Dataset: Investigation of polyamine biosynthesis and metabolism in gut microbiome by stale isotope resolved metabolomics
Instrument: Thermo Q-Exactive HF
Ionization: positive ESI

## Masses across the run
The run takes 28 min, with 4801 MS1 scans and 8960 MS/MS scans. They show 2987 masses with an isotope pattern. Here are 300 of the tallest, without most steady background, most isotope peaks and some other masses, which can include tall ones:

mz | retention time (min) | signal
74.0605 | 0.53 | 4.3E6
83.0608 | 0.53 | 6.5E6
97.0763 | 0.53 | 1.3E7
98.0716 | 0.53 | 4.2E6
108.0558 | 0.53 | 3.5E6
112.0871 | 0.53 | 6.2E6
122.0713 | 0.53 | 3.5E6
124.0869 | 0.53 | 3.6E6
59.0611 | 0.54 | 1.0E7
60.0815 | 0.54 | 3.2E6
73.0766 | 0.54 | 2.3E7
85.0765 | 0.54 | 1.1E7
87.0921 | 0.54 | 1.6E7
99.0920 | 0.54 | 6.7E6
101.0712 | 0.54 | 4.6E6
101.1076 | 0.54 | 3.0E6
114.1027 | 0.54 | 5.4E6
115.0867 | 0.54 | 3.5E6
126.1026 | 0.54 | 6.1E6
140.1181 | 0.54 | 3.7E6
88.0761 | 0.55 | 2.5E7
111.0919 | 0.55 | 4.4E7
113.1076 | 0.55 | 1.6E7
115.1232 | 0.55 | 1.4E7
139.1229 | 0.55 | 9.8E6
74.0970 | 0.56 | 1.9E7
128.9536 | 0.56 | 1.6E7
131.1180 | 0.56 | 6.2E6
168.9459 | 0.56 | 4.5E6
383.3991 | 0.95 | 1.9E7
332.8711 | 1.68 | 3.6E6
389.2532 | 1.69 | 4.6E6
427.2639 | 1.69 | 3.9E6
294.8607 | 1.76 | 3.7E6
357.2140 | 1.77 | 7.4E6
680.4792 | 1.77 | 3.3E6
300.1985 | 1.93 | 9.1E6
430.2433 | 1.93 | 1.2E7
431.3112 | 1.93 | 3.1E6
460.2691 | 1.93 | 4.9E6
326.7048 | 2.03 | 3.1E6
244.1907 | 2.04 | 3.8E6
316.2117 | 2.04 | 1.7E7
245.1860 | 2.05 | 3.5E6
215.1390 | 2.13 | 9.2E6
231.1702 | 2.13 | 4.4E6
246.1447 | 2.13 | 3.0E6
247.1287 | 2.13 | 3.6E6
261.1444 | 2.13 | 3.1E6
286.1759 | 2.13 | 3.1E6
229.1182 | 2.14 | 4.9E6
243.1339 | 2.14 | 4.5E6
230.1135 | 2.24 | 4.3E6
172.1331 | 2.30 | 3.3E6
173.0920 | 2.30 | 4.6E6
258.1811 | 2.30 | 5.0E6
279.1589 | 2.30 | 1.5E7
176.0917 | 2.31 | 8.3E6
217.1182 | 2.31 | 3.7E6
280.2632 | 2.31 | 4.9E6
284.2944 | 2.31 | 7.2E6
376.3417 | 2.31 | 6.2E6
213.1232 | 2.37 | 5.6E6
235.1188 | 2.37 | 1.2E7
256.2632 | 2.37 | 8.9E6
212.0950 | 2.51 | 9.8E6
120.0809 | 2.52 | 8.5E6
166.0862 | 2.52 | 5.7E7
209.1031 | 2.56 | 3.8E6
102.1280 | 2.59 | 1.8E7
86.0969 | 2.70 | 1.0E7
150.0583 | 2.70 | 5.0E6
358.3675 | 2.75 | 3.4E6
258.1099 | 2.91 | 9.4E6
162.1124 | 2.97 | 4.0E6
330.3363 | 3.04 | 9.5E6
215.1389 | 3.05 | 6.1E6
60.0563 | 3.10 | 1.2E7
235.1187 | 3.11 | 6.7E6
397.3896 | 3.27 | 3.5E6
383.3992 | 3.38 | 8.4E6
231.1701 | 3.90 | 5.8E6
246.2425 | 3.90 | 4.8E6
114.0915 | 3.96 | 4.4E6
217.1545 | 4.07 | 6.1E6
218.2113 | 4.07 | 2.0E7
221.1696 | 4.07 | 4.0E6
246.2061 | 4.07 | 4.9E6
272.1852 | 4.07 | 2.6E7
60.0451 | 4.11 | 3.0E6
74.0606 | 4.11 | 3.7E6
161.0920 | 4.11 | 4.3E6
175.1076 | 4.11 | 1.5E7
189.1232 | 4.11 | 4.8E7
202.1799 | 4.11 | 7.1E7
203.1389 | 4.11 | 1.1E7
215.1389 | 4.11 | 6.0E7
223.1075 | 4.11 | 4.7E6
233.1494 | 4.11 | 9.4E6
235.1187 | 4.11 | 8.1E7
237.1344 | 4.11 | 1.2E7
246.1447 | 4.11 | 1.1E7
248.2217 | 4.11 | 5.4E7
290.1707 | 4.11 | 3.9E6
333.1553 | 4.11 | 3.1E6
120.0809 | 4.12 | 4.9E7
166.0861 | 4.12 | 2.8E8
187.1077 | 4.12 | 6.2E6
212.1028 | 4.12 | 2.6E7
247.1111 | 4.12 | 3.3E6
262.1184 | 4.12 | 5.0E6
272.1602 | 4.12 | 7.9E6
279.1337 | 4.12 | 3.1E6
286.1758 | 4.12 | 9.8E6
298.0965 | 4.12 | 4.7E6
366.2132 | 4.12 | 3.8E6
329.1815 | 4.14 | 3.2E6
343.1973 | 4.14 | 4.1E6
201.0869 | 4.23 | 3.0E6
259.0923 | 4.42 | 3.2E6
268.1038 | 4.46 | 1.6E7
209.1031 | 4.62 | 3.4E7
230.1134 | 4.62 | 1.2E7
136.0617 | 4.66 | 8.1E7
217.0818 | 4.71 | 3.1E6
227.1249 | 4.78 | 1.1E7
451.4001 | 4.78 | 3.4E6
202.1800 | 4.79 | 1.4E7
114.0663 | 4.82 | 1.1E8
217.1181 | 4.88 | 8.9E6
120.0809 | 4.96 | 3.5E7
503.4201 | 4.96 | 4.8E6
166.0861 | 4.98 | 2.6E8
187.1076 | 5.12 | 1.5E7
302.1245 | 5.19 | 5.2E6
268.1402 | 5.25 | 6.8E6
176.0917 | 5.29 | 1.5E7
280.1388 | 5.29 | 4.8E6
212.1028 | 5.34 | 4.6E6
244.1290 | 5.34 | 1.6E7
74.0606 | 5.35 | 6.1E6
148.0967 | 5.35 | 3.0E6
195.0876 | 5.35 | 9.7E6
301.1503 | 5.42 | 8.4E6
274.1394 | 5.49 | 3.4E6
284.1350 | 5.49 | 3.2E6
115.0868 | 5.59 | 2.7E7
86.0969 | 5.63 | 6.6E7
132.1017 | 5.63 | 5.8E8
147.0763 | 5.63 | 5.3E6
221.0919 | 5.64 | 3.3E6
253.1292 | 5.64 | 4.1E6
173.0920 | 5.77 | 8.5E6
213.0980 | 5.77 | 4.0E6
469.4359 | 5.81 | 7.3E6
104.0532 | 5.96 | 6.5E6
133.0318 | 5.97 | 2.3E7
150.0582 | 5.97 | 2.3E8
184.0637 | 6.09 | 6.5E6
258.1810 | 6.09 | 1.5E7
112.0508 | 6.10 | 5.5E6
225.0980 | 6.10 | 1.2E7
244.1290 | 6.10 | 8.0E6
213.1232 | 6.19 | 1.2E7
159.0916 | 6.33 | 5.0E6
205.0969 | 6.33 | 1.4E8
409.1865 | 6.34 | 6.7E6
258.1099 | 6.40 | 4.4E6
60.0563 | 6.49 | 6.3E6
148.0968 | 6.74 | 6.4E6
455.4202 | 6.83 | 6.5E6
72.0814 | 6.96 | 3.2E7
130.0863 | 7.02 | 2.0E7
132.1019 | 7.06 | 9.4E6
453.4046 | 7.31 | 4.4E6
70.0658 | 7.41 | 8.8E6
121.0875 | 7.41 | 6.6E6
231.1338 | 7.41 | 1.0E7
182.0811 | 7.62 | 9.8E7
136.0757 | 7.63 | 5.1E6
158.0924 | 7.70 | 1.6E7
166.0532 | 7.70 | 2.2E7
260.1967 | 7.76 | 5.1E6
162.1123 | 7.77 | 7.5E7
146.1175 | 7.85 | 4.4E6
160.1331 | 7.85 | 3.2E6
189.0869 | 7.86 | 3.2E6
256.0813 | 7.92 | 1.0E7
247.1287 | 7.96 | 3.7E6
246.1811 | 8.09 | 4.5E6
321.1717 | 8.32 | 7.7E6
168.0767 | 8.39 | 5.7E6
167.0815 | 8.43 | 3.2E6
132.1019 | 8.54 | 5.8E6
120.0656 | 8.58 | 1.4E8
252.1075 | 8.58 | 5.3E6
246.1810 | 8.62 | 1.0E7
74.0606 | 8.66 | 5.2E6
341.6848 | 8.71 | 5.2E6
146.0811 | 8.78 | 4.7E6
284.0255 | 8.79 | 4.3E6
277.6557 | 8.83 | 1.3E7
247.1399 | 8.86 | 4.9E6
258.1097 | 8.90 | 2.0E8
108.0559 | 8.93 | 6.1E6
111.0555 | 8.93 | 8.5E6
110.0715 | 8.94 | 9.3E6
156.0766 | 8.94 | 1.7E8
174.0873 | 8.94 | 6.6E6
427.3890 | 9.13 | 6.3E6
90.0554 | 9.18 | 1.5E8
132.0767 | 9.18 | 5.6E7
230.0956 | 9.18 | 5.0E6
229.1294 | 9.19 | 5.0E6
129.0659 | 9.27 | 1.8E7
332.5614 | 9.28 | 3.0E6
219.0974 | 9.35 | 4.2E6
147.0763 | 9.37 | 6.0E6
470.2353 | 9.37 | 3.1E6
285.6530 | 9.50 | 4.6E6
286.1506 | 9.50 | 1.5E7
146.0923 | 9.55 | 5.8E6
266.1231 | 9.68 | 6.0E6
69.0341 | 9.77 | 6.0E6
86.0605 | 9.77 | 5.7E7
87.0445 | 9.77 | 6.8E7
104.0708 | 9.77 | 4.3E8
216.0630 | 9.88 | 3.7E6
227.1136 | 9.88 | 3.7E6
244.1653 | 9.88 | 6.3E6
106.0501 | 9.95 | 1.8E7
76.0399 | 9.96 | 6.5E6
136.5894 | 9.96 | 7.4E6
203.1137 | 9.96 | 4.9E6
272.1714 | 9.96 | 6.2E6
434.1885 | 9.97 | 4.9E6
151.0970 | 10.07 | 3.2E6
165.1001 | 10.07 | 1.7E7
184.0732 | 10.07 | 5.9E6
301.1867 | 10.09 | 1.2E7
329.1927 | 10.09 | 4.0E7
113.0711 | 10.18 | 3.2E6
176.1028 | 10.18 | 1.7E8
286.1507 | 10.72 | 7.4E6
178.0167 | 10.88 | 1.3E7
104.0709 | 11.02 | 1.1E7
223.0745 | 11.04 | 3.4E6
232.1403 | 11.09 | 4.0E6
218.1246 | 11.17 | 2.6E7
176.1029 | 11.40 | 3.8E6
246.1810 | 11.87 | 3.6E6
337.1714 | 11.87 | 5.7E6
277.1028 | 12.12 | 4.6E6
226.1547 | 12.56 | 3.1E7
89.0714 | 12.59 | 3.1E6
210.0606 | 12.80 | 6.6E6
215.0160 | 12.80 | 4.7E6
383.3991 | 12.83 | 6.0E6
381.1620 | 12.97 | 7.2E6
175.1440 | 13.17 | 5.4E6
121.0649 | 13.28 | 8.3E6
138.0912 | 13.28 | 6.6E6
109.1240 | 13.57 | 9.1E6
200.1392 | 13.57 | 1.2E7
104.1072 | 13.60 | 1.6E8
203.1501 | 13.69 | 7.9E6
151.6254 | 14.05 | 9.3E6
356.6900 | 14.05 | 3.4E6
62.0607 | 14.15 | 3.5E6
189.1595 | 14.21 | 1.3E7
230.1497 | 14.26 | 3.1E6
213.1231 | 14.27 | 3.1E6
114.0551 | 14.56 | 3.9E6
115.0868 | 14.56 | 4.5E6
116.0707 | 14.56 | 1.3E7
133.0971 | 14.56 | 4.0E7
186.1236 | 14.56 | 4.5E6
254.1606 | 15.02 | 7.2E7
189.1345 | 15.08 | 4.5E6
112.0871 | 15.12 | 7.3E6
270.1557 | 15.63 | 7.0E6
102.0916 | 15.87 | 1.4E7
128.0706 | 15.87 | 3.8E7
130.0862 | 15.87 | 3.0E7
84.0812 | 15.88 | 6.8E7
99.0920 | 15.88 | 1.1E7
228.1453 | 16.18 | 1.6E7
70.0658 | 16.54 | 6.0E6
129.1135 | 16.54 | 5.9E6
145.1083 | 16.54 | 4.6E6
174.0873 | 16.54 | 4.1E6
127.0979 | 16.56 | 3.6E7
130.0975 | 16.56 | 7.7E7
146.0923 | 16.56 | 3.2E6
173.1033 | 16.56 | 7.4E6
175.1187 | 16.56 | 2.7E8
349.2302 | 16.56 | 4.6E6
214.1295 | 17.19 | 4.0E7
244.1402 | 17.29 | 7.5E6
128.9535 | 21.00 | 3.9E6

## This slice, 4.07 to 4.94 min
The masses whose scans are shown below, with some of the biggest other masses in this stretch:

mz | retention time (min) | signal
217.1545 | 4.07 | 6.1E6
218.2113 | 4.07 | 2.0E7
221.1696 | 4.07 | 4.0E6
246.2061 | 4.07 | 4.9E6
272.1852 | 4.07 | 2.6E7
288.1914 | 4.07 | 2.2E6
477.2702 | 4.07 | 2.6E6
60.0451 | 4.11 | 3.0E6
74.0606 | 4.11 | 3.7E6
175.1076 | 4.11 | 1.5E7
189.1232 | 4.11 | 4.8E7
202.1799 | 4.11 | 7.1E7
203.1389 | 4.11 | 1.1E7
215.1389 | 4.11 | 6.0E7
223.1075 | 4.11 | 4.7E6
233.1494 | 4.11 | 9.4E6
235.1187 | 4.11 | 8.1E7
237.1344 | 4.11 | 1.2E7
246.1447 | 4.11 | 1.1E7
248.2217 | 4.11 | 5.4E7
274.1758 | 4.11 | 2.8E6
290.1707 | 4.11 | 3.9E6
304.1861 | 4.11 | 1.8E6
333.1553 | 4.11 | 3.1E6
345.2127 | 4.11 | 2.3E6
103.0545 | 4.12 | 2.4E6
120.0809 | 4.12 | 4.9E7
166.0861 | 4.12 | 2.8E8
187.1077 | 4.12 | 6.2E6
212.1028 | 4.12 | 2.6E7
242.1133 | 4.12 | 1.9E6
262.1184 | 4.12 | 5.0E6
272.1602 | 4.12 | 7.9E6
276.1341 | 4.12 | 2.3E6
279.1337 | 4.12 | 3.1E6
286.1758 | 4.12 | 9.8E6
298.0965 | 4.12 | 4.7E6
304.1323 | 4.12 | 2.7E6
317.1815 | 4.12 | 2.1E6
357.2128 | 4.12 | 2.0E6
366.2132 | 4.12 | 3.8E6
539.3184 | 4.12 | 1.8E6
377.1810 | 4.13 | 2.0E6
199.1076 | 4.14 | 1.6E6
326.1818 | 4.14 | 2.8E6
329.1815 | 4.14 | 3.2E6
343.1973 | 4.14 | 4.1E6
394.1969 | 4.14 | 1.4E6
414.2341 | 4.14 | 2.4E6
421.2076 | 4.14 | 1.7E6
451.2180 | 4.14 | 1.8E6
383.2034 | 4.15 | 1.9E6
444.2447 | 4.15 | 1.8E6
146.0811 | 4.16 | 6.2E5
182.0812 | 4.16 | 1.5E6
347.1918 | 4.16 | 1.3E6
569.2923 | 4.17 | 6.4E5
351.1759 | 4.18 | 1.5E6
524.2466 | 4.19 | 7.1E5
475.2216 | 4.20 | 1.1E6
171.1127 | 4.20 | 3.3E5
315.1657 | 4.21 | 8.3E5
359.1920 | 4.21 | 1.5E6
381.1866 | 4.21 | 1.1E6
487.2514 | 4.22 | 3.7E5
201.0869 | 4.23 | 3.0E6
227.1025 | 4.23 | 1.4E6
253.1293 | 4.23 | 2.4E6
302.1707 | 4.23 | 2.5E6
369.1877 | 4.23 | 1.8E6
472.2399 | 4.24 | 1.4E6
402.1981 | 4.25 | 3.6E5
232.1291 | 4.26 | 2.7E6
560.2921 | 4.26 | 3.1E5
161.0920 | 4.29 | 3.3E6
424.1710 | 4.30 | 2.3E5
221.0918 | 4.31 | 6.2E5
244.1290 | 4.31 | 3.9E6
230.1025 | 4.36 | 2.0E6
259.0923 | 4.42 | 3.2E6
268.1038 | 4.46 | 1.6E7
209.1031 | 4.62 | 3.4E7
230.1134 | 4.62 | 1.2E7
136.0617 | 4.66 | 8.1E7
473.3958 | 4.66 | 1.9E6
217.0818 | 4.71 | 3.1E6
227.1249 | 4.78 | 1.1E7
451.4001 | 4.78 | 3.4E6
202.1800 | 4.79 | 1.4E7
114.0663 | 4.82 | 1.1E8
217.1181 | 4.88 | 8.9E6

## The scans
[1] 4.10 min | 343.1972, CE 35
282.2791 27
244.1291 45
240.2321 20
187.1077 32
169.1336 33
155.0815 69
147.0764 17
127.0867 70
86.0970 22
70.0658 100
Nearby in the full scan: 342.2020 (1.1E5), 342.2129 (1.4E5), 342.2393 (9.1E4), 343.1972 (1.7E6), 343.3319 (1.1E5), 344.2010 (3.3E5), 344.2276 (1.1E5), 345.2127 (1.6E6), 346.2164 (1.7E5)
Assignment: Likely formula C15H26N4O5 ([M+H]+, ion C15H27N4O5+).
Peak formulas, by exact mass:
  m/z 244.1291 C10H18N3O4+ (C5H9NO lost)
  m/z 187.1077 C8H15N2O3+
  m/z 169.1336 C9H17N2O+
  m/z 155.0815 C7H11N2O2+
  m/z 147.0764 C5H11N2O3+
  m/z 127.0867 C6H11N2O+
  m/z 86.0970 C5H12N+
  m/z 70.0658 C4H8N+

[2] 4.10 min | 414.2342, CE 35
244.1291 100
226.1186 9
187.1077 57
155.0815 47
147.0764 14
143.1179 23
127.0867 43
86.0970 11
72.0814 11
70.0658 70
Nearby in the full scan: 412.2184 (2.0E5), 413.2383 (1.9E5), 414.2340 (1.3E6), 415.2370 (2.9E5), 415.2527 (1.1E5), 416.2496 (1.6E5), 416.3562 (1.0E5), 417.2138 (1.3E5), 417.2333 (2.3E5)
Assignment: Likely formula C18H31N5O6 ([M+H]+, ion C18H32N5O6+).
Peak formulas, by exact mass:
  m/z 244.1291 C10H18N3O4+
  m/z 226.1186 C10H16N3O3+
  m/z 187.1077 C8H15N2O3+
  m/z 155.0815 C7H11N2O2+
  m/z 147.0764 C5H11N2O3+
  m/z 143.1179 C7H15N2O+
  m/z 127.0867 C6H11N2O+
  m/z 86.0970 C5H12N+
  m/z 72.0814 C4H10N+
  m/z 70.0658 C4H8N+

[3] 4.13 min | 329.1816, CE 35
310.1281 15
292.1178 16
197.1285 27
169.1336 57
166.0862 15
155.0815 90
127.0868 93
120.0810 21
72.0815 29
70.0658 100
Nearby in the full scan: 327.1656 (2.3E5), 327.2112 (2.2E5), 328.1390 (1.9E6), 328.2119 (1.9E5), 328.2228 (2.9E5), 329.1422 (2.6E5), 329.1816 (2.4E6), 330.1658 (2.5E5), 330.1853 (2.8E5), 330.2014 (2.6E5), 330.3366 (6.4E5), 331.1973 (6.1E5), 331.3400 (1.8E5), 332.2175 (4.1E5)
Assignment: Likely formula C14H24N4O5 ([M+H]+, ion C14H25N4O5+).
Peak formulas, by exact mass:
  m/z 197.1285 C10H17N2O2+
  m/z 169.1336 C9H17N2O+
  m/z 166.0862 C9H12NO2+
  m/z 155.0815 C7H11N2O2+
  m/z 127.0868 C6H11N2O+
  m/z 120.0810 C8H10N+
  m/z 72.0815 C4H10N+
  m/z 70.0658 C4H8N+
Possible structures for C14H24N4O5 [M+H]+ (probability):
  CC(C)C(NC(=O)C1CCCN1C(=O)CN)C(=O)NCC(=O)O (in silico) 0.20
  something else 0.80

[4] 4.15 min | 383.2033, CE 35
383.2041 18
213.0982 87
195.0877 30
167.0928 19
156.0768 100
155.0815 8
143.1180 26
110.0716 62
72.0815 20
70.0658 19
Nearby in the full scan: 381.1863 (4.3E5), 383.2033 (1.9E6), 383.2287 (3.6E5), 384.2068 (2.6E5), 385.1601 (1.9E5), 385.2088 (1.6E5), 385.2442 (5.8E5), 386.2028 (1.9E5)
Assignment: Likely formula C16H26N6O5 ([M+H]+, ion C16H27N6O5+).
Peak formulas, by exact mass:
  m/z 383.2041 precursor
  m/z 213.0982 C8H13N4O3+
  m/z 195.0877 C8H11N4O2+
  m/z 167.0928 C7H11N4O+
  m/z 156.0768 C6H10N3O2+
  m/z 155.0815 C7H11N2O2+
  m/z 143.1180 C7H15N2O+
  m/z 110.0716 C5H8N3+
  m/z 72.0815 C4H10N+
  m/z 70.0658 C4H8N+
Possible structures for C16H26N6O5 [M+H]+ (probability):
  CC(N)C(=O)NC(C(=O)NCC(=O)NC(Cc1cnc[nH]1)C(=O)O)C(C)C (in silico) 0.18
  something else 0.82

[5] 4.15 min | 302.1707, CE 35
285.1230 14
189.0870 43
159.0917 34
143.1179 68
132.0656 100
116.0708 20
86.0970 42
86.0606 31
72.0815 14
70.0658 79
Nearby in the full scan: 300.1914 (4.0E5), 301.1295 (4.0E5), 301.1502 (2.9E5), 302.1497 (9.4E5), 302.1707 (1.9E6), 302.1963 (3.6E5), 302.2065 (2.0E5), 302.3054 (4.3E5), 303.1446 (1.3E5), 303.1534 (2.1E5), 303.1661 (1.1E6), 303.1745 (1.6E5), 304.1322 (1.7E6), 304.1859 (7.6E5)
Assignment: Likely formula C13H23N3O5 ([M+H]+, ion C13H24N3O5+).
Peak formulas, by exact mass:
  m/z 189.0870 C7H13N2O4+
  m/z 159.0917 C10H11N2+
  m/z 143.1179 C7H15N2O+
  m/z 132.0656 C5H10NO3+
  m/z 116.0708 C5H10NO2+
  m/z 86.0970 C5H12N+
  m/z 86.0606 C4H8NO+
  m/z 72.0815 C4H10N+
  m/z 70.0658 C4H8N+

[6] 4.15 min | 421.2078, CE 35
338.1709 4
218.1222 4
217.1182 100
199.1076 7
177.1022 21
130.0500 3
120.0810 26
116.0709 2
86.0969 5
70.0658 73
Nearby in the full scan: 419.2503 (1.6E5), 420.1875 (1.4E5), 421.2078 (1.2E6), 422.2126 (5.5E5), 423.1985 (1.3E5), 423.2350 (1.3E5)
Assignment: Likely formula C20H28N4O6 ([M+H]+, ion C20H29N4O6+). Likely class: Polypeptides.
Peak formulas, by exact mass:
  m/z 338.1709 C16H24N3O5+ (C4H5NO lost)
  m/z 217.1182 C9H17N2O4+
  m/z 199.1076 C9H15N2O3+
  m/z 177.1022 C10H13N2O+
  m/z 120.0810 C8H10N+
  m/z 86.0969 C5H12N+
  m/z 70.0658 C4H8N+
Possible structures for C20H28N4O6 [M+H]+ (probability):
  CC(O)C(NC(=O)C1CCCN1C(=O)C(Cc1ccccc1)NC(=O)CN)C(=O)O (in silico) 0.20
  something else 0.80

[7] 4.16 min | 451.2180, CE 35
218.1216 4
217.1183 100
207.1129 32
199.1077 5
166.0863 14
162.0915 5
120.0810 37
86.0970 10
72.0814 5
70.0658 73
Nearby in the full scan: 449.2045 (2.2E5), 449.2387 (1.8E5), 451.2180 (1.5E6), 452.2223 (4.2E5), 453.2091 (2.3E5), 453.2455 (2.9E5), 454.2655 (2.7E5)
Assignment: Ion formula C21H31N4O7+; adduct and structure open.
Peak formulas, by exact mass:
  m/z 217.1183 C9H17N2O4+
  m/z 207.1129 C11H15N2O2+
  m/z 199.1077 C9H15N2O3+
  m/z 166.0863 C9H12NO2+
  m/z 162.0915 C10H12NO+
  m/z 120.0810 C8H10N+
  m/z 86.0970 C5H12N+
  m/z 72.0814 C4H10N+
  m/z 70.0658 C4H8N+

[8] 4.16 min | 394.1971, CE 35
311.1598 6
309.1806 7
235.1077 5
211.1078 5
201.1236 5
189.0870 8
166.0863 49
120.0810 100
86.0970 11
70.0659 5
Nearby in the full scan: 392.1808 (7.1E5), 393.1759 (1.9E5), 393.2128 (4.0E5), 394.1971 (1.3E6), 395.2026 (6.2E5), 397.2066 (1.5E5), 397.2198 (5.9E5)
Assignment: Likely formula C19H27N3O6 ([M+H]+, ion C19H28N3O6+).
Peak formulas, by exact mass:
  m/z 309.1806 C16H25N2O4+ (C3H3NO2 lost)
  m/z 235.1077 C12H15N2O3+
  m/z 211.1078 C10H15N2O3+
  m/z 201.1236 C9H17N2O3+
  m/z 189.0870 C7H13N2O4+
  m/z 166.0863 C9H12NO2+
  m/z 120.0810 C8H10N+
  m/z 86.0970 C5H12N+
  m/z 70.0659 C4H8N+

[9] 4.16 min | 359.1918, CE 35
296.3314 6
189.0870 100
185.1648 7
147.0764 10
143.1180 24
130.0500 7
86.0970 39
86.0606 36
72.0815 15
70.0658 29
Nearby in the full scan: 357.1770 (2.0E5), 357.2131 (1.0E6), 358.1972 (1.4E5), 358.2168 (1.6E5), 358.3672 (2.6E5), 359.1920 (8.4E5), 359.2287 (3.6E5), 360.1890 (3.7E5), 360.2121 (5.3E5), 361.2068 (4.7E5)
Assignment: Tentative composition C15H27N4O6+. Another ion of the same compound would help confirm this.
Peak formulas, by exact mass:
  m/z 189.0870 C7H13N2O4+
  m/z 185.1648 C10H21N2O+
  m/z 147.0764 C5H11N2O3+
  m/z 143.1180 C7H15N2O+
  m/z 130.0500 C5H8NO3+
  m/z 86.0970 C5H12N+
  m/z 86.0606 C4H8NO+
  m/z 72.0815 C4H10N+
  m/z 70.0658 C4H8N+

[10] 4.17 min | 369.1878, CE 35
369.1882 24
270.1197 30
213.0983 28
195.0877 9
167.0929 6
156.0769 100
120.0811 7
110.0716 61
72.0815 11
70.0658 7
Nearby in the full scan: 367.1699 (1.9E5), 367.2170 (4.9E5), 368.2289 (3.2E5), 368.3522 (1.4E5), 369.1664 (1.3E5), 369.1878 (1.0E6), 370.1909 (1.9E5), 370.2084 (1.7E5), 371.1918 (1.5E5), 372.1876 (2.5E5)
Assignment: Likely formula C15H24N6O5 ([M+H]+, ion C15H25N6O5+). Likely class: Polypeptides.
Peak formulas, by exact mass:
  m/z 369.1882 precursor
  m/z 270.1197 C10H16N5O4+ (C5H9NO lost)
  m/z 213.0983 C8H13N4O3+
  m/z 195.0877 C8H11N4O2+
  m/z 167.0929 C7H11N4O+
  m/z 156.0769 C6H10N3O2+
  m/z 120.0811 C8H10N+
  m/z 110.0716 C5H8N3+
  m/z 72.0815 C4H10N+
  m/z 70.0658 C4H8N+
Possible structures for C15H24N6O5 [M+H]+ (probability):
  CC(C)C(N)C(=O)NCC(=O)NCC(=O)NC(Cc1cnc[nH]1)C(=O)O (in silico) 0.20
  something else 0.80

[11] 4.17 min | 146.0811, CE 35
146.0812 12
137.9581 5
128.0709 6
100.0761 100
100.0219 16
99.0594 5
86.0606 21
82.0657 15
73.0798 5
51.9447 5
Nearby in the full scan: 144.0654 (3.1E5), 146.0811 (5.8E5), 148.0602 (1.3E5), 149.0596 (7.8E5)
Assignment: Likely formula C6H11NO3 ([M+H]+, ion C6H12NO3+). Likely class: Carboxylic acids and derivatives.
Peak formulas, by exact mass:
  m/z 146.0812 precursor
  m/z 128.0709 C6H10NO2+ (H2O lost)
  m/z 100.0761 C5H10NO+ (CH2O2 lost)
  m/z 86.0606 C4H8NO+ (C2H4O2 lost)
  m/z 82.0657 C5H8N+ (CH2O2 + H2O lost)
Possible structures for C6H11NO3 [M+H]+ (probability):
  CN1CC(O)CC1C(=O)O 0.30
  O=C(O)C1CCC(O)CN1 0.09
  something else 0.61

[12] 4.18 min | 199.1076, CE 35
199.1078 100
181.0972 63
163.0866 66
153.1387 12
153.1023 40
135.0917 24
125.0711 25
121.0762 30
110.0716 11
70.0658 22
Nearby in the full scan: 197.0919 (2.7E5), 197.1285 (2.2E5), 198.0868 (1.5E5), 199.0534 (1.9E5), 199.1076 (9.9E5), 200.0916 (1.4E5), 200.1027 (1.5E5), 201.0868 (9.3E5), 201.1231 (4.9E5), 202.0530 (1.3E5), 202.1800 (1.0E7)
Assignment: Likely formula C9H14N2O3 ([M+H]+, ion C9H15N2O3+).
Peak formulas, by exact mass:
  m/z 199.1078 precursor
  m/z 181.0972 C9H13N2O2+ (H2O lost)
  m/z 163.0866 C9H11N2O+ (2 H2O lost)
  m/z 153.1023 C8H13N2O+ (CH2O2 lost)
  m/z 135.0917 C8H11N2+ (CH2O2 + H2O lost)
  m/z 125.0711 C6H9N2O+ (C3H6O2 lost)
  m/z 121.0762 C7H9N2+ (C2H6O3 lost)
  m/z 70.0658 C4H8N+
Possible structures for C9H14N2O3 [M+H]+ (probability):
  2-Methyl-3-(2',3',4'-trihydroxybutyl)pyrazine, Cc1nccnc1CC(O)C(O)CO 0.26
  4-(6-methylpyrazin-2-yl)butane-1,2,3-triol, Cc1cncc(CC(O)C(O)CO)n1 0.22
  something else 0.52

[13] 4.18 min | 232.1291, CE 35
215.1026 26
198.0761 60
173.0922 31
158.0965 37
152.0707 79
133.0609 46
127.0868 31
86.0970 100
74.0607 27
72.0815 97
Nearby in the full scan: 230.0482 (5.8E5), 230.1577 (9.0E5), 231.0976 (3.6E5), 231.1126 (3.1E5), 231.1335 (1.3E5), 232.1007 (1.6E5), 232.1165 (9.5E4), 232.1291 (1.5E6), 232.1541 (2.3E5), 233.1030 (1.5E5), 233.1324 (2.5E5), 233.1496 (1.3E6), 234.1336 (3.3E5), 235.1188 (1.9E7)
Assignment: Likely formula C9H17N3O4 ([M+H]+, ion C9H18N3O4+).
Peak formulas, by exact mass:
  m/z 215.1026 C9H15N2O4+ (NH3 lost)
  m/z 173.0922 C7H13N2O3+ (C2H5NO lost)
  m/z 152.0707 C8H10NO2+
  m/z 133.0609 C4H9N2O3+ (C5H9NO lost)
  m/z 127.0868 C6H11N2O+
  m/z 86.0970 C5H12N+
  m/z 74.0607 C3H8NO+
  m/z 72.0815 C4H10N+

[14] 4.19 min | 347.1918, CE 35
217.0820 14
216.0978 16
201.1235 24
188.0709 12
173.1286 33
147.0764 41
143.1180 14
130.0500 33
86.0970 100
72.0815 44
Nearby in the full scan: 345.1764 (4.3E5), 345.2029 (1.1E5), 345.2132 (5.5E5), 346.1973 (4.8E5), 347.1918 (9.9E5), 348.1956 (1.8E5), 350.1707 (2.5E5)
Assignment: Likely formula C14H26N4O6 ([M+H]+, ion C14H27N4O6+).
Peak formulas, by exact mass:
  m/z 217.0820 C8H13N2O5+
  m/z 216.0978 C8H14N3O4+
  m/z 201.1235 C9H17N2O3+
  m/z 188.0709 C11H10NO2+
  m/z 173.1286 C8H17N2O2+
  m/z 147.0764 C5H11N2O3+
  m/z 143.1180 C7H15N2O+
  m/z 130.0500 C5H8NO3+
  m/z 86.0970 C5H12N+
  m/z 72.0815 C4H10N+

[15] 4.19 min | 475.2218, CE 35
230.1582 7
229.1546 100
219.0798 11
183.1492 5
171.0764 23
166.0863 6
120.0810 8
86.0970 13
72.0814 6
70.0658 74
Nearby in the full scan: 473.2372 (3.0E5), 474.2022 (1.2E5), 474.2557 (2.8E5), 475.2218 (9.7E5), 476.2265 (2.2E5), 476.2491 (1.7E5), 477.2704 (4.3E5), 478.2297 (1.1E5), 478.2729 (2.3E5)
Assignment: Likely formula C20H34N4O7S ([M+H]+, ion C20H35N4O7S+).
Peak formulas, by exact mass:
  m/z 229.1546 C11H21N2O3+
  m/z 219.0798 C8H15N2O3S+
  m/z 183.1492 C10H19N2O+
  m/z 171.0764 C7H11N2O3+
  m/z 166.0863 C9H12NO2+
  m/z 120.0810 C8H10N+
  m/z 86.0970 C5H12N+
  m/z 72.0814 C4H10N+
  m/z 70.0658 C4H8N+
Possible structures for C20H34N4O7S [M+H]+ (probability):
  CCC(C)C(NC(=O)C1CCCN1C(=O)C(CCSC)NC(=O)C(N)CC(=O)O)C(=O)O (in silico) 0.08
  CSCCC(NC(=O)C(N)CC(=O)O)C(=O)N1CCCC1C(=O)NC(CC(C)C)C(=O)O (in silico) 0.04
  something else 0.88

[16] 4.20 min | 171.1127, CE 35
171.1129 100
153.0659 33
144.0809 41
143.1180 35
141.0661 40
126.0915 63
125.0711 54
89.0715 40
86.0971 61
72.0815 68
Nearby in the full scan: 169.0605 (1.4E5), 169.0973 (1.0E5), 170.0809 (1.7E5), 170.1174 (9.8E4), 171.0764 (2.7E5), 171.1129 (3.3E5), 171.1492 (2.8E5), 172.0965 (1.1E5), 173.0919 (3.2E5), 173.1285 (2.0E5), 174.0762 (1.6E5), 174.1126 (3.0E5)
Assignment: Likely formula C8H14N2O2 ([M+H]+, ion C8H15N2O2+). The spectrum may be mixed.
Peak formulas, by exact mass:
  m/z 171.1129 precursor
  m/z 143.1180 C7H15N2O+ (CO lost)
  m/z 141.0661 C6H9N2O2+ (C2H6 lost)
  m/z 126.0915 C7H12NO+ (CH3NO lost)
  m/z 125.0711 C6H9N2O+ (C2H6O lost)
  m/z 89.0715 C3H9N2O+ (C5H6O lost)
  m/z 86.0971 C5H12N+ (C3H3NO2 lost)
  m/z 72.0815 C4H10N+ (C4H5NO2 lost)

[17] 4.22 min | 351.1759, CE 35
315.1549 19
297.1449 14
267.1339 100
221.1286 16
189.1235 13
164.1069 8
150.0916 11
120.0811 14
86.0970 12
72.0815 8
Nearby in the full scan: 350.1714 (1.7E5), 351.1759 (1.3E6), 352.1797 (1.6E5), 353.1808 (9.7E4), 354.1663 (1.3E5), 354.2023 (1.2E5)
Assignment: Likely formula C14H26N2O8 ([M+H]+, ion C14H27N2O8+).
Peak formulas, by exact mass:
  m/z 315.1549 C14H23N2O6+ (2 H2O lost)
  m/z 297.1449 C14H21N2O5+ (3 H2O lost)
  m/z 267.1339 C13H19N2O4+
  m/z 221.1286 C12H17N2O2+
  m/z 189.1235 C8H17N2O3+
  m/z 164.1069 C10H14NO+
  m/z 150.0916 C9H12NO+
  m/z 120.0811 C8H10N+
  m/z 86.0970 C5H12N+
  m/z 72.0815 C4H10N+

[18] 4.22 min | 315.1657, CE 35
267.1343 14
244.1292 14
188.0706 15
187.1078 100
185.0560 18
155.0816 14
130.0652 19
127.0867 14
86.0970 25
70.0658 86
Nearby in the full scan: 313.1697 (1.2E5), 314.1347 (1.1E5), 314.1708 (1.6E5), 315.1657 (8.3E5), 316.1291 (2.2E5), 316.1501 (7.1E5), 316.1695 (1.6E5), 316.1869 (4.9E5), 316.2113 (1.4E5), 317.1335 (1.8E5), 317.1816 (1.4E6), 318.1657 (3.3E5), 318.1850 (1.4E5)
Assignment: Likely formula C13H22N4O5 ([M+H]+, ion C13H23N4O5+).
Peak formulas, by exact mass:
  m/z 244.1292 C10H18N3O4+ (C3H5NO lost)
  m/z 188.0706 C11H10NO2+
  m/z 187.1078 C8H15N2O3+
  m/z 185.0560 C7H9N2O4+
  m/z 155.0816 C7H11N2O2+
  m/z 130.0652 C9H8N+
  m/z 127.0867 C6H11N2O+
  m/z 86.0970 C5H12N+
  m/z 70.0658 C4H8N+
Possible structures for C13H22N4O5 [M+H]+ (probability):
  CC(NC(=O)C1CCCN1C(=O)C(C)NC(=O)CN)C(=O)O 0.09
  CC(N)C(=O)NCC(=O)N1CCCC1C(=O)NC(C)C(=O)O (in silico) 0.03
  something else 0.88

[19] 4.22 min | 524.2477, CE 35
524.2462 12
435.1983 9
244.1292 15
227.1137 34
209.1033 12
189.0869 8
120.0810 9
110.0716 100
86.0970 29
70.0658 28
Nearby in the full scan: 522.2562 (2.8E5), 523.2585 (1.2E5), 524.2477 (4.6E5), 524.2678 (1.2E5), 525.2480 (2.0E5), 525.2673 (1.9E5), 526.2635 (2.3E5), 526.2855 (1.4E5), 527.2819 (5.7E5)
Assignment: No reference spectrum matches. No formula scored well. Low-mass fragments fit 120.0810 C8H10N+, 110.0716 C5H8N3+, 86.0970 C5H12N+, 70.0658 C4H8N+.

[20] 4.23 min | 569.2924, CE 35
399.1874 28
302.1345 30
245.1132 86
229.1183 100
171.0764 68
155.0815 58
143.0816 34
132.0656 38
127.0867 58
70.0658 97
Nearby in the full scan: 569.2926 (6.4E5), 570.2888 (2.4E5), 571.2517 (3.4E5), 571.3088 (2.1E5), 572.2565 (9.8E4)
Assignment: Likely formula C25H40N6O9 ([M+H]+, ion C25H41N6O9+). Likely class: Polypeptides.
Peak formulas, by exact mass:
  m/z 399.1874 C17H27N4O7+
  m/z 302.1345 C12H20N3O6+
  m/z 245.1132 C10H17N2O5+
  m/z 229.1183 C10H17N2O4+
  m/z 171.0764 C7H11N2O3+
  m/z 155.0815 C7H11N2O2+
  m/z 143.0816 C6H11N2O2+
  m/z 132.0656 C5H10NO3+
  m/z 127.0867 C6H11N2O+
  m/z 70.0658 C4H8N+

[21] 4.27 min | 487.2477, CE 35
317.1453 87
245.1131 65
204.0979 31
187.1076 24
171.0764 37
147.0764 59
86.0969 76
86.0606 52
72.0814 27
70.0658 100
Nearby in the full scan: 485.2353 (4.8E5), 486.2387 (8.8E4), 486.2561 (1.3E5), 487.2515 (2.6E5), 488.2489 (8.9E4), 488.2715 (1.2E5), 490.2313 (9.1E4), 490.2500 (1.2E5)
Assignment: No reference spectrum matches. No formula scored well. Low-mass fragments fit 171.0764 C7H11N2O3+, 147.0764 C5H11N2O3+, 86.0969 C5H12N+, 86.0606 C4H8NO+, 72.0814 C4H10N+, 70.0658 C4H8N+.

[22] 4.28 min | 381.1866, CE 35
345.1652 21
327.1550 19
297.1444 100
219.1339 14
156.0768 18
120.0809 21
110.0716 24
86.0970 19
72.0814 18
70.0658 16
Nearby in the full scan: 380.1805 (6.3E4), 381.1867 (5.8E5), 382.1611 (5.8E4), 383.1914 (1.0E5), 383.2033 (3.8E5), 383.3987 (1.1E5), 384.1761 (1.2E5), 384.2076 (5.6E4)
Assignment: Tentative composition C15H29N2O9+. The call may need more than this one scan.
Peak formulas, by exact mass:
  m/z 327.1550 C15H23N2O6+ (3 H2O lost)
  m/z 297.1444 C14H21N2O5+
  m/z 219.1339 C9H19N2O4+
  m/z 120.0809 C8H10N+
  m/z 86.0970 C5H12N+
  m/z 72.0814 C4H10N+
  m/z 70.0658 C4H8N+

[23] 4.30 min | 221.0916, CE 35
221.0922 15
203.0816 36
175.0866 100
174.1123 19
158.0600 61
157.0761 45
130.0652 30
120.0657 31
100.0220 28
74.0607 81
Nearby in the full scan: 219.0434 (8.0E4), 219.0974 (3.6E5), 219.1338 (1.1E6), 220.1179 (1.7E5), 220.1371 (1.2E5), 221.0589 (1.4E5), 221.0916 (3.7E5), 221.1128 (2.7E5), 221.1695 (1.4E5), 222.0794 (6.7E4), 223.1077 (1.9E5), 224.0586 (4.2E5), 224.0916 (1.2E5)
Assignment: Likely formula C11H12N2O3 ([M+H]+, ion C11H13N2O3+). The spectrum may be mixed.
Peak formulas, by exact mass:
  m/z 221.0922 precursor
  m/z 203.0816 C11H11N2O2+ (H2O lost)
  m/z 175.0866 C10H11N2O+ (CH2O2 lost)
  m/z 158.0600 C10H8NO+ (CH5NO2 lost)
  m/z 157.0761 C10H9N2+ (CH2O2 + H2O lost)
  m/z 130.0652 C9H8N+ (C2H5NO3 lost)
  m/z 74.0607 C3H8NO+
Possible structures for C11H12N2O3 [M+H]+ (probability):
  Oxindolylalanine, NC(CC1C(=O)Nc2ccccc21)C(=O)O 0.44
  2-(3-pyridin-3-ylprop-2-enoylamino)propanoic acid, CC(NC(=O)C=Cc1cccnc1)C(=O)O 0.03
  CC(O)C1NC(=O)c2ccccc2NC1=O (in silico) 0.03
  something else 0.50

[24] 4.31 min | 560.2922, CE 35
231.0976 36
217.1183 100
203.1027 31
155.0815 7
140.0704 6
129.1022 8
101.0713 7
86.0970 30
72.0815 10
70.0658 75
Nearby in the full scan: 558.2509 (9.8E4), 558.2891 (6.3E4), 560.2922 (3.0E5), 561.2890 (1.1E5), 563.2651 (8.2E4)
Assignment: Likely formula C24H41N5O10 ([M+H]+, ion C24H42N5O10+).
Peak formulas, by exact mass:
  m/z 231.0976 C9H15N2O5+
  m/z 217.1183 C9H17N2O4+
  m/z 203.1027 C8H15N2O4+
  m/z 155.0815 C7H11N2O2+
  m/z 140.0704 C7H10NO2+
  m/z 129.1022 C6H13N2O+
  m/z 101.0713 C4H9N2O+
  m/z 86.0970 C5H12N+
  m/z 72.0815 C4H10N+
  m/z 70.0658 C4H8N+
Possible structures for C24H41N5O10 [M+H]+ (probability):
  CCC(C)C(NC(=O)C(CCC(=O)O)NC(=O)C(N)C(C)O)C(=O)N1CCCC1C(=O)NC(C(=O)O)C(C)O (in silico) 0.20
  something else 0.80

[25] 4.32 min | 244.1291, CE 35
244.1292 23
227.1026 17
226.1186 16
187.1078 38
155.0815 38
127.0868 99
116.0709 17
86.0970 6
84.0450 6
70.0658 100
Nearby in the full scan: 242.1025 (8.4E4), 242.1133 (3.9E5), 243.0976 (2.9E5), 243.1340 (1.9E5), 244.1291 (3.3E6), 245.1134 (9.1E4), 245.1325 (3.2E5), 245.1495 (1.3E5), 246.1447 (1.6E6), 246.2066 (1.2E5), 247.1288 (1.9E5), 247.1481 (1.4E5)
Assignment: Ion formula C10H18N3O4+; adduct and structure open.
Peak formulas, by exact mass:
  m/z 244.1292 precursor
  m/z 227.1026 C10H15N2O4+ (NH3 lost)
  m/z 226.1186 C10H16N3O3+ (H2O lost)
  m/z 187.1078 C8H15N2O3+ (C2H3NO lost)
  m/z 155.0815 C7H11N2O2+ (C3H7NO2 lost)
  m/z 127.0868 C6H11N2O+
  m/z 116.0709 C5H10NO2+
  m/z 86.0970 C5H12N+
  m/z 84.0450 C4H6NO+
  m/z 70.0658 C4H8N+

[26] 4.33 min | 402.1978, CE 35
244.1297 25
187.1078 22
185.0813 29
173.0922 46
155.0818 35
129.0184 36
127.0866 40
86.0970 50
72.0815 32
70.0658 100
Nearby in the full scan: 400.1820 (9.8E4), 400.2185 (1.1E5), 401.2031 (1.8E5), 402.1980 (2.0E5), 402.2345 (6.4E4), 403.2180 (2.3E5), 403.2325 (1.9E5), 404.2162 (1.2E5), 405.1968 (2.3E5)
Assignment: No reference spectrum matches. Candidate ion formulas, none certain: C16H28N5O7+ 0.17. Low-mass fragments fit 173.0922 C7H13N2O3+, 155.0818 C7H11N2O2+, 129.0184 C5H5O4+, 127.0866 C6H11N2O+, 86.0970 C5H12N+, 72.0815 C4H10N+, 70.0658 C4H8N+.

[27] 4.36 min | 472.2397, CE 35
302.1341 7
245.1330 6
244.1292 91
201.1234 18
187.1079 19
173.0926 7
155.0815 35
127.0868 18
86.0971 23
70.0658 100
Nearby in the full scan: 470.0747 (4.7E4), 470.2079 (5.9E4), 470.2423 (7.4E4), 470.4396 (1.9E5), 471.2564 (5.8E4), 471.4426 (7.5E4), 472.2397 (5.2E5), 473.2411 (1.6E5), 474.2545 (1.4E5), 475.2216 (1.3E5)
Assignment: Likely formula C20H33N5O8 ([M+H]+, ion C20H34N5O8+).
Peak formulas, by exact mass:
  m/z 244.1292 C10H18N3O4+
  m/z 201.1234 C9H17N2O3+
  m/z 187.1079 C8H15N2O3+
  m/z 173.0926 C7H13N2O3+
  m/z 155.0815 C7H11N2O2+
  m/z 127.0868 C6H11N2O+
  m/z 86.0971 C5H12N+
  m/z 70.0658 C4H8N+

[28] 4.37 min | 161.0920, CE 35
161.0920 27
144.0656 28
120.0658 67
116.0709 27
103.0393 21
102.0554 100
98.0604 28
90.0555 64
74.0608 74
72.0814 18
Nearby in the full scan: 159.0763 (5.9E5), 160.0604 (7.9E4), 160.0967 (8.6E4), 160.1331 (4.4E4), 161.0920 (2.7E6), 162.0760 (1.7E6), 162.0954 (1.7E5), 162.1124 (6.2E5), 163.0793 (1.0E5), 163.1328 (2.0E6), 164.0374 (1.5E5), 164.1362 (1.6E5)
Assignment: Ion formula C6H13N2O3+; adduct and structure open. Likely class: Carboxylic acids and derivatives.
Peak formulas, by exact mass:
  m/z 161.0920 precursor
  m/z 144.0656 C6H10NO3+ (NH3 lost)
  m/z 120.0658 C4H10NO3+ (C2H3N lost)
  m/z 116.0709 C5H10NO2+ (CH3NO lost)
  m/z 103.0393 C4H7O3+ (C2H6N2 lost)
  m/z 102.0554 C4H8NO2+ (C2H5NO lost)
  m/z 98.0604 C5H8NO+ (CH5NO2 lost)
  m/z 90.0555 C3H8NO2+ (C3H5NO lost)
  m/z 74.0608 C3H8NO+ (C3H5NO2 lost)
  m/z 72.0814 C4H10N+ (C2H3NO3 lost)

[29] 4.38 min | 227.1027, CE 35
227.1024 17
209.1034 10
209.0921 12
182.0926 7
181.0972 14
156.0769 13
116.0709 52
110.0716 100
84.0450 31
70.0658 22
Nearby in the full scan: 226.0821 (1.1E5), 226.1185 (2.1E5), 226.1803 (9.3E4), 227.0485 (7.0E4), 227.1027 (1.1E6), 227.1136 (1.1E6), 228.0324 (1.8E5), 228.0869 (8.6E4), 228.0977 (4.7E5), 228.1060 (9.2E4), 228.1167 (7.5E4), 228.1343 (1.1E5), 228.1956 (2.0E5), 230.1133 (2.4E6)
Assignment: Tentative composition C10H15N2O4+. Another ion of the same compound would help confirm this. The spectrum may be mixed.
Peak formulas, by exact mass:
  m/z 227.1024 precursor
  m/z 209.0921 C10H13N2O3+ (H2O lost)
  m/z 181.0972 C9H13N2O2+ (CH2O2 lost)
  m/z 116.0709 C5H10NO2+
  m/z 84.0450 C4H6NO+
  m/z 70.0658 C4H8N+

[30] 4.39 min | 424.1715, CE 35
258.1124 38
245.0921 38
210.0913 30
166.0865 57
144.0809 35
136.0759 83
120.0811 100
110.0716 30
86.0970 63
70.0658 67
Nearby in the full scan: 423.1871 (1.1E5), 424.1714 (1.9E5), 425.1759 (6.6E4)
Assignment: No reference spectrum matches. Candidate ion formulas, none certain: C19H26N3O8+ 0.40. Low-mass fragments fit 144.0809 C10H10N+, 136.0759 C8H10NO+, 120.0811 C8H10N+, 110.0716 C5H8N3+, 86.0970 C5H12N+, 70.0658 C4H8N+.

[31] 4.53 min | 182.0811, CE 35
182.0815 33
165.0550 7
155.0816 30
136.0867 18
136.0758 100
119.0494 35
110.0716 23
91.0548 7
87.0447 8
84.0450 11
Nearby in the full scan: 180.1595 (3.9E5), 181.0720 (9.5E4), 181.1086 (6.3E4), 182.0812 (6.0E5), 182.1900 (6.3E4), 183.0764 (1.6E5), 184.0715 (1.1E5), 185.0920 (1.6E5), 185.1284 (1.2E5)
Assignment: This mass peaks at the same time as that of scan 12, and together they fit one molecule, C9H14N2O3, as [M+H]+ there and [M+H-NH3]+ here. That would make the ion C9H12NO3+.
Peak formulas, by exact mass:
  m/z 182.0815 precursor
  m/z 165.0550 C9H9O3+ (NH3 lost)
  m/z 136.0758 C8H10NO+ (CH2O2 lost)
  m/z 119.0494 C8H7O+ (CH5NO2 lost)
  m/z 91.0548 C7H7+ (C2H5NO3 lost)
  m/z 87.0447 C4H7O2+ (C5H5NO lost)
  m/z 84.0450 C4H6NO+ (C5H6O2 lost)
Possible structures for C9H11NO3 [M+H]+ (probability):
  o-Tyrosine, NC(Cc1ccccc1O)C(=O)O 0.39
  Tyrosine, NC(Cc1ccc(O)cc1)C(=O)O 0.14
  3-Hydroxyphenylalanine, NC(Cc1cccc(O)c1)C(=O)O 0.09
  something else 0.38

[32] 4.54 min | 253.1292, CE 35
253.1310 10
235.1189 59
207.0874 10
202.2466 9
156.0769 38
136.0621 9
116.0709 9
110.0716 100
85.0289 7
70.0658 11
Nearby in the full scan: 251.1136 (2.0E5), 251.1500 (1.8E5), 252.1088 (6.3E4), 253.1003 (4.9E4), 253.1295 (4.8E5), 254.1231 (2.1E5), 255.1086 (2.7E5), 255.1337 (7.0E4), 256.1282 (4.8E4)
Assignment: Tentatively Histidylproline, NC(Cc1c[nH]cn1)C(=O)N1CCCC1C(=O)O or a related isomer (C11H16N4O3, [M+H]+).
Peak formulas, by exact mass:
  m/z 253.1310 precursor
  m/z 235.1189 C11H15N4O2+ (H2O lost)
  m/z 207.0874 C9H11N4O2+ (C2H6O lost)
  m/z 156.0769 C6H10N3O2+ (C5H7NO lost)
  m/z 116.0709 C5H10NO2+
  m/z 110.0716 C5H8N3+
  m/z 85.0289 C4H5O2+
  m/z 70.0658 C4H8N+
Possible structures for C11H16N4O3 [M+H]+ (probability):
  Histidylproline, NC(Cc1c[nH]cn1)C(=O)N1CCCC1C(=O)O 0.46
  Pro-His, O=C(O)C(Cc1cnc[nH]1)NC(=O)C1CCCN1 0.03
  something else 0.51

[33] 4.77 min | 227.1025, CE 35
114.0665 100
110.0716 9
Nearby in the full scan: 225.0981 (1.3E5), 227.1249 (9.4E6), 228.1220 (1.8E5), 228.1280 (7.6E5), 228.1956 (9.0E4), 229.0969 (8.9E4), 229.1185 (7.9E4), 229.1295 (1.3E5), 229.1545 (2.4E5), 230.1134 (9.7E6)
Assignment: Tentative composition C10H15N2O4+. Another ion of the same compound would help confirm this. The spectrum may be mixed.

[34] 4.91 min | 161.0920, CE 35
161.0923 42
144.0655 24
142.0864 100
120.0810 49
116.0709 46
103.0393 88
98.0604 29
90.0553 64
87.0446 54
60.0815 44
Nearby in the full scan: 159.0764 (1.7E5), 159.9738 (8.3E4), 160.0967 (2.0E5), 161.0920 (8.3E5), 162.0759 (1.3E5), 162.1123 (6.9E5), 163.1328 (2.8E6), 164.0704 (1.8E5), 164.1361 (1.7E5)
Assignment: Likely formula C6H12N2O3 ([M+H]+, ion C6H13N2O3+).
Peak formulas, by exact mass:
  m/z 161.0923 precursor
  m/z 144.0655 C6H10NO3+ (NH3 lost)
  m/z 116.0709 C5H10NO2+ (CH3NO lost)
  m/z 103.0393 C4H7O3+ (C2H6N2 lost)
  m/z 98.0604 C5H8NO+ (CH5NO2 lost)
  m/z 90.0553 C3H8NO2+ (C3H5NO lost)
  m/z 87.0446 C4H7O2+ (C2H6N2O lost)
  m/z 60.0815 C3H10N+
Possible structures for C6H12N2O3 [M+H]+ (probability):
  beta-Ala-Ala, CC(NC(=O)CCN)C(=O)O 0.06
  alanyl-L-alanine, CC(N)C(=O)NC(C)C(=O)O 0.05
  something else 0.89

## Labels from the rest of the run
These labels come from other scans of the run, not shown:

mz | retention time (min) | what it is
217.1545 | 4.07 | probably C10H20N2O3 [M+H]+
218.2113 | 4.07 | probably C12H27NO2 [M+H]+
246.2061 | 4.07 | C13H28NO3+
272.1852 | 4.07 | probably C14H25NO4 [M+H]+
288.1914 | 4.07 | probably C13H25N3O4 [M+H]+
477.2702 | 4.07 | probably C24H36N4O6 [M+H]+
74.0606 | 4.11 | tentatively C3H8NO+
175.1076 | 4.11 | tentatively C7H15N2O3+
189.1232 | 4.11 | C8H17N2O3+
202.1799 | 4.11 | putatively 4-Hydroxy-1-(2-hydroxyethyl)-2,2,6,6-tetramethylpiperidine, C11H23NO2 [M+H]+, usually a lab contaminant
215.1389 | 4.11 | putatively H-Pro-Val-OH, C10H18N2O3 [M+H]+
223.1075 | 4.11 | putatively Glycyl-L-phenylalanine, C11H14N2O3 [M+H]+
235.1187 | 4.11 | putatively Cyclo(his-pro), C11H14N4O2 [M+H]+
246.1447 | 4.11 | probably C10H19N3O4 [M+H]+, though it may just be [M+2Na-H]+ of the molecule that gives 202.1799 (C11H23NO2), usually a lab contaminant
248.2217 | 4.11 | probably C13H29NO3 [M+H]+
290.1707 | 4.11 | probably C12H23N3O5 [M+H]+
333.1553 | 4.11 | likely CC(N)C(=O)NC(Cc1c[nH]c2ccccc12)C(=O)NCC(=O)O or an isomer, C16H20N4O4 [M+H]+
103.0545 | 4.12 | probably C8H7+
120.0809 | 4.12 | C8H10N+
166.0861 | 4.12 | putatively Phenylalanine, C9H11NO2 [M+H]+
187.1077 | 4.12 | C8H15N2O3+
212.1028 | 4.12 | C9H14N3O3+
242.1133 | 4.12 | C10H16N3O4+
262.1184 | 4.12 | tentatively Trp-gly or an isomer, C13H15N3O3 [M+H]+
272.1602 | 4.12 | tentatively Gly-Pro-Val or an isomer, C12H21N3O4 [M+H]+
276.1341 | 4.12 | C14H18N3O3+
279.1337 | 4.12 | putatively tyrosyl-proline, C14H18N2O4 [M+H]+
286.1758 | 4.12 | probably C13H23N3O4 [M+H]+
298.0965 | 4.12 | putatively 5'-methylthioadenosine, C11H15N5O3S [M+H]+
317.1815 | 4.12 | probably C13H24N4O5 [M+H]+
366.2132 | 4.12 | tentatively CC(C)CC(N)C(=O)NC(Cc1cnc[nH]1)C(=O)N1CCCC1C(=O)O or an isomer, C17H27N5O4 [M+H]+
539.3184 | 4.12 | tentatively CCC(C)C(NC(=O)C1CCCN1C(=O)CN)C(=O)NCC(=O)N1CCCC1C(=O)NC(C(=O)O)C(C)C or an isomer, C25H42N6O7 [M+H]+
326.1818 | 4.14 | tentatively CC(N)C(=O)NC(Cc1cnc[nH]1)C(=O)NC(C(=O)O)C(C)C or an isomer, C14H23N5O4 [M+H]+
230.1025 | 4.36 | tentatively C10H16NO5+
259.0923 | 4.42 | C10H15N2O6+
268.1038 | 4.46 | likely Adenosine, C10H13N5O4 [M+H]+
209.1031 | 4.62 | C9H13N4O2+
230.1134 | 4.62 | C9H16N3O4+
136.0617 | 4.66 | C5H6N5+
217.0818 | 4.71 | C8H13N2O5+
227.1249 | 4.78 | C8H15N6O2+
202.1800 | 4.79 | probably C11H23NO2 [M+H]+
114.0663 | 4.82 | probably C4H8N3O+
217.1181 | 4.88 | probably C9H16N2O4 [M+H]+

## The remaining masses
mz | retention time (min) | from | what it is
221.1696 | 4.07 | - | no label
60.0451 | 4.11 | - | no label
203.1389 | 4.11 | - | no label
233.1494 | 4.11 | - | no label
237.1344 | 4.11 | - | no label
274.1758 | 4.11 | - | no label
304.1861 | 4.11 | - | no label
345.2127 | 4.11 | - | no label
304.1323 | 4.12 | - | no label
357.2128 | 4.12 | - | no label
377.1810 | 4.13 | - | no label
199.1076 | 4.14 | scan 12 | probably C9H14N2O3 [M+H]+
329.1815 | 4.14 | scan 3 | probably C14H24N4O5 [M+H]+
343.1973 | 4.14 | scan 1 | probably C15H26N4O5 [M+H]+
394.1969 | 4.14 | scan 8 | probably C19H27N3O6 [M+H]+
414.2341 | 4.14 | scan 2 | probably C18H31N5O6 [M+H]+
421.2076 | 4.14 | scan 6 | probably C20H28N4O6 [M+H]+
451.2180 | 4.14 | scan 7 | C21H31N4O7+
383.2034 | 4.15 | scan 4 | probably C16H26N6O5 [M+H]+
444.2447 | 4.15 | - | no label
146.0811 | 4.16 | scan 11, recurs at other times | probably C6H11NO3 [M+H]+ (perhaps background, or a peak's tail)
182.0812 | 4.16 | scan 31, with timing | probably [M+H-NH3]+ of the molecule that gives 199.1076 (C9H14N2O3)
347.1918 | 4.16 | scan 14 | probably C14H26N4O6 [M+H]+
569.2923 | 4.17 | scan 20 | probably C25H40N6O9 [M+H]+
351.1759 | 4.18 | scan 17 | probably C14H26N2O8 [M+H]+
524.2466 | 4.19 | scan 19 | no label
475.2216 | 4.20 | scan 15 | probably C20H34N4O7S [M+H]+
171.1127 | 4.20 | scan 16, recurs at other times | probably C8H14N2O2 [M+H]+ (the spectrum may be mixed) (perhaps background, or a peak's tail)
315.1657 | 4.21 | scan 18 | probably C13H22N4O5 [M+H]+
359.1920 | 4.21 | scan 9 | tentatively C15H27N4O6+
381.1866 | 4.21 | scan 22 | tentatively C15H29N2O9+
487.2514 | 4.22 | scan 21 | no label
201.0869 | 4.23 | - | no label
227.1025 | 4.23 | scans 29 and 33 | tentatively C10H15N2O4+ (the spectrum may be mixed)
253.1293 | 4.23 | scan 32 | tentatively Histidylproline or an isomer, C11H16N4O3 [M+H]+
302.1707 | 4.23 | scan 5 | probably C13H23N3O5 [M+H]+
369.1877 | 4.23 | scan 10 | probably C15H24N6O5 [M+H]+
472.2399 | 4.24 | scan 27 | probably C20H33N5O8 [M+H]+
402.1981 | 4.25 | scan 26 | no label
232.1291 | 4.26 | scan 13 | probably C9H17N3O4 [M+H]+
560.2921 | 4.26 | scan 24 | probably C24H41N5O10 [M+H]+
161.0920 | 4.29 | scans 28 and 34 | probably C6H12N2O3 [M+H]+
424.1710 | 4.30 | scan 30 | no label
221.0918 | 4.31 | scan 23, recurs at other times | probably C11H12N2O3 [M+H]+ (the spectrum may be mixed) (perhaps background, or a peak's tail)
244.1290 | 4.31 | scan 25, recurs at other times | C10H18N3O4+ (perhaps background, or a peak's tail)
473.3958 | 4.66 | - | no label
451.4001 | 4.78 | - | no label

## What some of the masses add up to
- At 4.14 min, 2 masses probably come from one molecule, C9H14N2O3: 199.1076 [M+H]+ and 182.0812 [M+H-NH3]+.